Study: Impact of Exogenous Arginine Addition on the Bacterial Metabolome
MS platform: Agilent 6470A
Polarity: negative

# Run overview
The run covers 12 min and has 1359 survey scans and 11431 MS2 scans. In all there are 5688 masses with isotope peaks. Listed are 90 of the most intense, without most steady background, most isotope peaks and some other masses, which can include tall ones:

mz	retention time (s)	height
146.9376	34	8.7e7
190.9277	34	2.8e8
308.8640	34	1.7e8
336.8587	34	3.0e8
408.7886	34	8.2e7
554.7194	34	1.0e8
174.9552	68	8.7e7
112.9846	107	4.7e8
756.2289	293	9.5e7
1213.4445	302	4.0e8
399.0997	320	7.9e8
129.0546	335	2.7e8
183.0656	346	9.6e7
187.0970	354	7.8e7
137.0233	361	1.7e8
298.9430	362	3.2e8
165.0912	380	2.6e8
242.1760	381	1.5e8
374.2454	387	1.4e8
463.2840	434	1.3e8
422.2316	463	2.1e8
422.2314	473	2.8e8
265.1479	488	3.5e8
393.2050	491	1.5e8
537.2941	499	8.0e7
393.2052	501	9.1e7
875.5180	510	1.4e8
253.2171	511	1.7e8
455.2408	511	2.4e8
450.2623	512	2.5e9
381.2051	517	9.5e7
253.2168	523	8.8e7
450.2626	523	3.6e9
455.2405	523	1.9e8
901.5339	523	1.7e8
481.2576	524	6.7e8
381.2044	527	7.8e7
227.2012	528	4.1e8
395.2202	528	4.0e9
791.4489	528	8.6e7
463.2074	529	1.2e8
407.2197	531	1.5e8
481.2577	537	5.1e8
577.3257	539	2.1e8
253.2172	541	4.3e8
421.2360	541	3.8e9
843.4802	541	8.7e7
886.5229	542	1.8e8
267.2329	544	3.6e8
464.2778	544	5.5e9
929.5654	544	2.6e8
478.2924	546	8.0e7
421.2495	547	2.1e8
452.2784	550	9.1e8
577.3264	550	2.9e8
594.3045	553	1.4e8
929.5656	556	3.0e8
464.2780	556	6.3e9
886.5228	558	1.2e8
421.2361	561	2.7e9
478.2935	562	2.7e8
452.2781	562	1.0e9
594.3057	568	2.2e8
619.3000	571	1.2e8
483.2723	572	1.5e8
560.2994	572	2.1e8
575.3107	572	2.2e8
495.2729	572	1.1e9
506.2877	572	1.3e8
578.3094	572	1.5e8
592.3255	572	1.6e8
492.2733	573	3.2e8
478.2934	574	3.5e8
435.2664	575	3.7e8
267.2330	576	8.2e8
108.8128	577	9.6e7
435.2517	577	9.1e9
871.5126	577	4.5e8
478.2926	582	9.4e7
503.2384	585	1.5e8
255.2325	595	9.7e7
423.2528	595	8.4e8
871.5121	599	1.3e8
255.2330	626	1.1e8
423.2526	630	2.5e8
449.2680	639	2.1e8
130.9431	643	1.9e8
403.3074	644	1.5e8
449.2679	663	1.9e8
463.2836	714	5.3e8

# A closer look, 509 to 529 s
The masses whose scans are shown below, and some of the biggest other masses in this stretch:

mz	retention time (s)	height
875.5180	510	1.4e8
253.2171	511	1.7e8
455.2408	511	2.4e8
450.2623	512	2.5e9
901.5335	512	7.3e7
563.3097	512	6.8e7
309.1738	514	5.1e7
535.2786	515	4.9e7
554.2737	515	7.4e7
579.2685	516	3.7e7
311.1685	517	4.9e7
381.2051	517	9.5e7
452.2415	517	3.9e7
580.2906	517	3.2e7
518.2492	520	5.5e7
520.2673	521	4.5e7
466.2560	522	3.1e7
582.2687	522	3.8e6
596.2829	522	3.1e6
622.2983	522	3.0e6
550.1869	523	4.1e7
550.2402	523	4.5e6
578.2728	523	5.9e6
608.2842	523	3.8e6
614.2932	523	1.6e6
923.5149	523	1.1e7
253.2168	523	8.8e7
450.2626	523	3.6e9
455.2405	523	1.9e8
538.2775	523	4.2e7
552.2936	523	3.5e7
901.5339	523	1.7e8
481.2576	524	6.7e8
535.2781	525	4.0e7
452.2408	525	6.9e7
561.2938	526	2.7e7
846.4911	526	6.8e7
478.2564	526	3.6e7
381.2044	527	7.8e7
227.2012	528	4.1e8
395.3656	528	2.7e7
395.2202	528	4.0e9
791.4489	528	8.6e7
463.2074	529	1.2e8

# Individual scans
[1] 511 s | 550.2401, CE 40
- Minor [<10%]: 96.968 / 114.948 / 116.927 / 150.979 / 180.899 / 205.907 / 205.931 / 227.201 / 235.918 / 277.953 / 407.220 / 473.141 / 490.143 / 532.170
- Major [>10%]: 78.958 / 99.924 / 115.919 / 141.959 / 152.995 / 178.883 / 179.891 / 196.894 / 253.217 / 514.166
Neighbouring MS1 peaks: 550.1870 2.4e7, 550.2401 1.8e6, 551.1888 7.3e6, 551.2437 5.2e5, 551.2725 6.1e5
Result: Probably LPE 15:1, C20H40NO7P, as [M+CF3COO]-. This ion alone may not settle the call. Confidence 0.72. The spectrum may be mixed.
Annotated peaks: 253.217 = C16H29O2-; 227.201 = C14H27O2-; 150.979 = C3H4O5P-; 96.968 = H2O4P-; 78.958 = O3P-

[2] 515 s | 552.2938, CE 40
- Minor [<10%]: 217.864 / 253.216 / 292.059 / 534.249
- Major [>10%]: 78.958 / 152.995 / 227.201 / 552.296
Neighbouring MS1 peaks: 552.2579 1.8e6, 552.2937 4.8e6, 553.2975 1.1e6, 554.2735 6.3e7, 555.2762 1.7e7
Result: Best ion formula, uncertain: C25H47NO10P-. Confidence 0.73.
Annotated peaks: 552.296 = C25H47NO10P- (precursor); 253.216 = C16H29O2-; 227.201 = C14H27O2-; 152.995 = C3H6O5P-; 78.958 = O3P-

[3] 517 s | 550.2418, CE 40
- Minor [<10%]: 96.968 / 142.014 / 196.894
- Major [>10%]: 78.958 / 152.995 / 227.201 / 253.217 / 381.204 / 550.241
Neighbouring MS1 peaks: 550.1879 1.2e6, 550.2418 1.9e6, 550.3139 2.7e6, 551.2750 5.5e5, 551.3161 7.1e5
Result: A weak lead: LPE 15:1, C20H40NO7P, [M+CF3COO]-. This ion alone may not settle the call. Confidence 0.57. The spectrum may be mixed.
Annotated peaks: 550.241 = C22H40F3NO9P- (precursor); 253.217 = C16H29O2-; 227.201 = C14H27O2-; 142.014 = C5H4NO4-; 96.968 = H2O4P-; 78.958 = O3P-

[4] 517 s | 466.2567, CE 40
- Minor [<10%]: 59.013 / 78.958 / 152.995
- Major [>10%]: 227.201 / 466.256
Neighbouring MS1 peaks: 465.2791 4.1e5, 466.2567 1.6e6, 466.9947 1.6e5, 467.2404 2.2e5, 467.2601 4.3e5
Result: Ion C21H41NO8P-, likely [M-H]- of C21H42NO8P; structure open. Confidence 0.94. Class: Glycerophospholipids.
Annotated peaks: 466.256 = C21H41NO8P- (precursor); 227.201 = C14H27O2-; 152.995 = C3H6O5P-; 78.958 = O3P-; 59.013 = C2H3O2-

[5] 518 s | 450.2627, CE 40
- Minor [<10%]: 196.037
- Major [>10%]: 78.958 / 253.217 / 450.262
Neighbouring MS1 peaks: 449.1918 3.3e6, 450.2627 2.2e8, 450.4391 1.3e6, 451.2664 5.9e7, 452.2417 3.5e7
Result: Lipid: LPE 16:1 (C21H42NO7P, [M-H]-).
Annotated peaks: 450.262 = C21H41NO7P- (precursor); 253.217 = C16H29O2-; 196.037 = C5H11NO5P-; 78.958 = O3P-

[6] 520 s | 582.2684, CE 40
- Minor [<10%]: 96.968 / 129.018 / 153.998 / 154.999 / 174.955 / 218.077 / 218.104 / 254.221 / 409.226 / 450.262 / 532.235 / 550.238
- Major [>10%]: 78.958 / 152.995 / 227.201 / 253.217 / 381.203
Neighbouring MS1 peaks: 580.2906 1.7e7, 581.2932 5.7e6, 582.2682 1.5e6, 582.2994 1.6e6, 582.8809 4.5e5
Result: Best ion formula, uncertain: C25H45NO12P-. Confidence 0.90. Class: Glycerophospholipids. This ion alone may not settle the call. The spectrum may be mixed.
Annotated peaks: 550.238 = C24H41NO11P- loss of CH4O; 450.262 = C21H41NO7P-; 253.217 = C16H29O2-; 227.201 = C14H27O2-; 152.995 = C3H6O5P-; 129.018 = C5H5O4-; 96.968 = H2O4P-; 78.958 = O3P-

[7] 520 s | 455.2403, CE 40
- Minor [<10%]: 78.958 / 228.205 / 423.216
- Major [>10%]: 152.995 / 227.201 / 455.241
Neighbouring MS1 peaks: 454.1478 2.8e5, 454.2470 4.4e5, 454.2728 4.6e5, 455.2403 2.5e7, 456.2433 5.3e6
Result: [M-H]- of LPG 14:0, C20H41O9P (rule-based lipid annotation). The spectrum gives chain length, not branching or attachment site.
Annotated peaks: 455.241 = C20H40O9P- (precursor); 227.201 = C14H27O2-; 152.995 = C3H6O5P-; 78.958 = O3P-

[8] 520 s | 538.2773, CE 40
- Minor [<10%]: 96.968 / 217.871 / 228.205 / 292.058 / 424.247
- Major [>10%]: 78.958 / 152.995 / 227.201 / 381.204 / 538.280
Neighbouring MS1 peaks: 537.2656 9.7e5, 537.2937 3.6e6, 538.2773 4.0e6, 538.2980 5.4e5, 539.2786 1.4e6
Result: Composition C24H45NO10P-; not identified further. Confidence 0.99. Class: Glycerophospholipids.
Annotated peaks: 538.280 = C24H45NO10P- (precursor); 381.204 = C17H34O7P-; 227.201 = C14H27O2-; 152.995 = C3H6O5P-; 96.968 = H2O4P-; 78.958 = O3P-

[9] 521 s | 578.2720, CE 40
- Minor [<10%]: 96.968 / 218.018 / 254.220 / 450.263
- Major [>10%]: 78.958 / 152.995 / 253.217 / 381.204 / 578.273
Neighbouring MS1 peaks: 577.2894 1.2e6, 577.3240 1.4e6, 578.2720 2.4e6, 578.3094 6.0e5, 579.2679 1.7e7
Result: Composition C26H45NO11P-; not identified further. Confidence 0.96. Class: Glycerophospholipids.
Annotated peaks: 578.273 = C26H45NO11P- (precursor); 253.217 = C16H29O2-; 152.995 = C3H6O5P-; 96.968 = H2O4P-; 78.958 = O3P-

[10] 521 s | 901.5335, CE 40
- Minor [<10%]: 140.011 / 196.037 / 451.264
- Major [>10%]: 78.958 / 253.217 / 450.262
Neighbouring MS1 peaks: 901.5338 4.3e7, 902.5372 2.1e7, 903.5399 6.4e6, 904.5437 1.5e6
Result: Comes out with scan 5, and together they fit one molecule, C21H42NO7P, as [M-H]- there and [2M-H]- here. The ion is then C42H83N2O14P2-.
Annotated peaks: 253.217 = C16H29O2-; 196.037 = C5H11NO5P-; 140.011 = C2H7NO4P-; 78.958 = O3P-

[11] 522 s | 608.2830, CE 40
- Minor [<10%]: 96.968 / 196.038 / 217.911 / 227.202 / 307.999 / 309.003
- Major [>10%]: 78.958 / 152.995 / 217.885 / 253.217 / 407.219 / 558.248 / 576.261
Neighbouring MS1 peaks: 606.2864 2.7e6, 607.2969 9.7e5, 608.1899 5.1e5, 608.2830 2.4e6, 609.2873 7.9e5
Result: Best ion formula, uncertain: C25H46F3NO10P-. This ion alone may not settle the call. Confidence 0.68.
Annotated peaks: 253.217 = C16H29O2-; 96.968 = H2O4P-; 78.958 = O3P-

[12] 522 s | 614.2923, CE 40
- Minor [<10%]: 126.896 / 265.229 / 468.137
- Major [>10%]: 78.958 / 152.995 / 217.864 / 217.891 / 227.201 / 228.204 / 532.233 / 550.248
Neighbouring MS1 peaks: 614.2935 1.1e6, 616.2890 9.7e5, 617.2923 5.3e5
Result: Best ion formula, uncertain: C26H49NO13P-. This ion alone may not settle the call. Confidence 0.80.
Annotated peaks: 227.201 = C14H27O2-; 152.995 = C3H6O5P-; 78.958 = O3P-

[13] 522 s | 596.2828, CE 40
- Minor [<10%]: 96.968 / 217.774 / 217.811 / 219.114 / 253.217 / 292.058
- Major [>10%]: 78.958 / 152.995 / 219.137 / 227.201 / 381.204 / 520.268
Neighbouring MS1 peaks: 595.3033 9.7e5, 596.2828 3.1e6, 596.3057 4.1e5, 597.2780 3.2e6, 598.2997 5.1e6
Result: Best ion formula, uncertain: C26H47NO12P-. Confidence 0.69.
Annotated peaks: 520.268 = C24H43NO9P- loss of C2H4O3; 253.217 = C16H29O2-; 227.201 = C14H27O2-; 219.137 = C14H19O2-; 219.114 = C10H20O3P-; 152.995 = C3H6O5P-; 96.968 = H2O4P-; 78.958 = O3P-

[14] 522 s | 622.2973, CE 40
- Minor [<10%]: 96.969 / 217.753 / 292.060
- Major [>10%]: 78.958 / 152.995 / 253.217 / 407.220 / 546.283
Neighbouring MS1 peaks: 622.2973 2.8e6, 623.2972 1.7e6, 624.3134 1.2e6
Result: Probably PS 22:2;O2, C28H50NO12P, as [M-H]-. Confidence 0.75.
Annotated peaks: 546.283 = C26H45NO9P- loss of C2H4O3; 292.060 = C17H10NO4-; 253.217 = C16H29O2-; 152.995 = C3H6O5P-; 96.969 = H2O4P-; 78.958 = O3P-

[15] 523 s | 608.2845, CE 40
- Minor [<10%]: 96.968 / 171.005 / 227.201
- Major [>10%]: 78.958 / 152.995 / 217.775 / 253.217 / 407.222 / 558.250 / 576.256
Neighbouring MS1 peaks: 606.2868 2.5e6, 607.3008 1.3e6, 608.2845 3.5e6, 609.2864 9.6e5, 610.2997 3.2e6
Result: Best ion formula, uncertain: C25H46F3NO10P-. This ion alone may not settle the call. Confidence 0.62.
Annotated peaks: 253.217 = C16H29O2-; 227.201 = C14H27O2-; 96.968 = H2O4P-; 78.958 = O3P-

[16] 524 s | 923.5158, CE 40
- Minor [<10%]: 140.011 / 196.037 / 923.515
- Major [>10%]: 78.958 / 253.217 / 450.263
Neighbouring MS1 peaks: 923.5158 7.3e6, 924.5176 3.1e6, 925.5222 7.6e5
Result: Comes out with scan 5, and the two masses fit one molecule, C21H42NO7P, as [M-H]- there and [2M+Na-2H]- here. So this ion is probably C42H82N2NaO14P2-.
Annotated peaks: 923.515 = C42H82N2NaO14P2- (precursor); 253.217 = C16H29O2-; 78.958 = O3P-

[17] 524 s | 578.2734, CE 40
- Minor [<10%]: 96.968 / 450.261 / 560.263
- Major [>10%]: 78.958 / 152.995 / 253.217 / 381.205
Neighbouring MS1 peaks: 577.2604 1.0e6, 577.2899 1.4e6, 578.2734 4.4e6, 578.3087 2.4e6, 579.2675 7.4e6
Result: Ion C26H45NO11P-, likely [M-H]- of C26H46NO11P; structure open. Confidence 0.95. Class: Glycerophospholipids.
Annotated peaks: 560.263 = C26H43NO10P- loss of H2O; 450.261 = C21H41NO7P-; 381.205 = C24H29O4-; 253.217 = C16H29O2-; 152.995 = C3H6O5P-; 96.968 = H2O4P-; 78.958 = O3P-

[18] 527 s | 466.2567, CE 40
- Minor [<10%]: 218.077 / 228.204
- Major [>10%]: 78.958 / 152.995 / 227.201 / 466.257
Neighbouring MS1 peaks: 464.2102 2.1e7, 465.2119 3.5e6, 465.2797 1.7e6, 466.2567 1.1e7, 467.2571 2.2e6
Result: Ion C21H41NO8P-, likely [M-H]- of C21H42NO8P; structure open. Confidence 0.94. Class: Glycerophospholipids.
Annotated peaks: 466.257 = C21H41NO8P- (precursor); 227.201 = C14H27O2-; 152.995 = C3H6O5P-; 78.958 = O3P-

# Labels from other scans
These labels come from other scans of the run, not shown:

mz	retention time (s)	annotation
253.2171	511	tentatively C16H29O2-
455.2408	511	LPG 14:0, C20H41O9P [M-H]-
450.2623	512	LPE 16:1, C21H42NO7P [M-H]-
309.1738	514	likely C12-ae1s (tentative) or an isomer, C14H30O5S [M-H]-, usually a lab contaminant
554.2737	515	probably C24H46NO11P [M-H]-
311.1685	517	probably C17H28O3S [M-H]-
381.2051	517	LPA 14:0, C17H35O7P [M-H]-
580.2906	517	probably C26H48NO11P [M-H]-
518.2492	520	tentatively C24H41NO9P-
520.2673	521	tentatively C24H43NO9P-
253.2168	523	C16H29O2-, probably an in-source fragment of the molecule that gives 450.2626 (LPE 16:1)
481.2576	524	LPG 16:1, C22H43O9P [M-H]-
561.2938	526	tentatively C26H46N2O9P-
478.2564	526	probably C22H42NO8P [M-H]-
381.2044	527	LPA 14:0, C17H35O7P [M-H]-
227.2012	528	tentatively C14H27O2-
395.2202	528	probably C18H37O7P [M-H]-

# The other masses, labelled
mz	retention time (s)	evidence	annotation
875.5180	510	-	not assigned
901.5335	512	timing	probably [2M-H]- of the molecule that gives 450.2623 (LPE 16:1)
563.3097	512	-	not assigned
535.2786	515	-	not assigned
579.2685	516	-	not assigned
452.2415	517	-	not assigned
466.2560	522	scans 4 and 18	probably C21H42NO8P [M-H]-
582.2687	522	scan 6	tentatively C25H45NO12P- (the spectrum may be mixed)
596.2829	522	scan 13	tentatively C26H47NO12P-
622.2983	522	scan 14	likely PS 22:2;O2, C28H50NO12P [M-H]-
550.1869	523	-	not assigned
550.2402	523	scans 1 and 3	likely LPE 15:1, C20H40NO7P [M+CF3COO]- (the spectrum may be mixed)
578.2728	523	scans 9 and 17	probably C26H46NO11P [M-H]-
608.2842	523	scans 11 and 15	tentatively C25H46F3NO10P-
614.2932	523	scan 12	tentatively C26H49NO13P-
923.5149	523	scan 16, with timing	probably [2M+Na-2H]- of the molecule that gives 450.2626 (LPE 16:1)
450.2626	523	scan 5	LPE 16:1, C21H42NO7P [M-H]-
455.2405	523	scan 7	LPG 14:0, C20H41O9P [M-H]-
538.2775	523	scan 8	C24H45NO10P-
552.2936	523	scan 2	tentatively C25H47NO10P-
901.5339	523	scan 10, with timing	probably [2M-H]- of the molecule that gives 450.2626 (LPE 16:1)
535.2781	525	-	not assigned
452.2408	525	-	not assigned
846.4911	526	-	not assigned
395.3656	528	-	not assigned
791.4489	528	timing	probably [2M-H]- of the molecule that gives 395.2202 (C18H37O7P)
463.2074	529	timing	probably [M-H+CH3COONa]- of the molecule that gives 381.2044 (LPA 14:0)

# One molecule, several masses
- At 512 s, 2 masses probably come from one molecule, LPE 16:1 (C21H42NO7P): 450.2623 [M-H]- and 901.5335 [2M-H]-.
- At 523 s, 4 masses probably come from one molecule, LPE 16:1 (C21H42NO7P): 450.2626 [M-H]-, 901.5339 [2M-H]-, 923.5149 [2M+Na-2H]- and 253.2168 fragment.
- At 527 s, 2 masses probably come from one molecule, LPA 14:0 (C17H35O7P): 381.2044 [M-H]- and 463.2074 [M-H+CH3COONa]-.
- At 528 s, 2 masses probably come from one molecule, C18H37O7P: 395.2202 [M-H]- and 791.4489 [2M-H]-.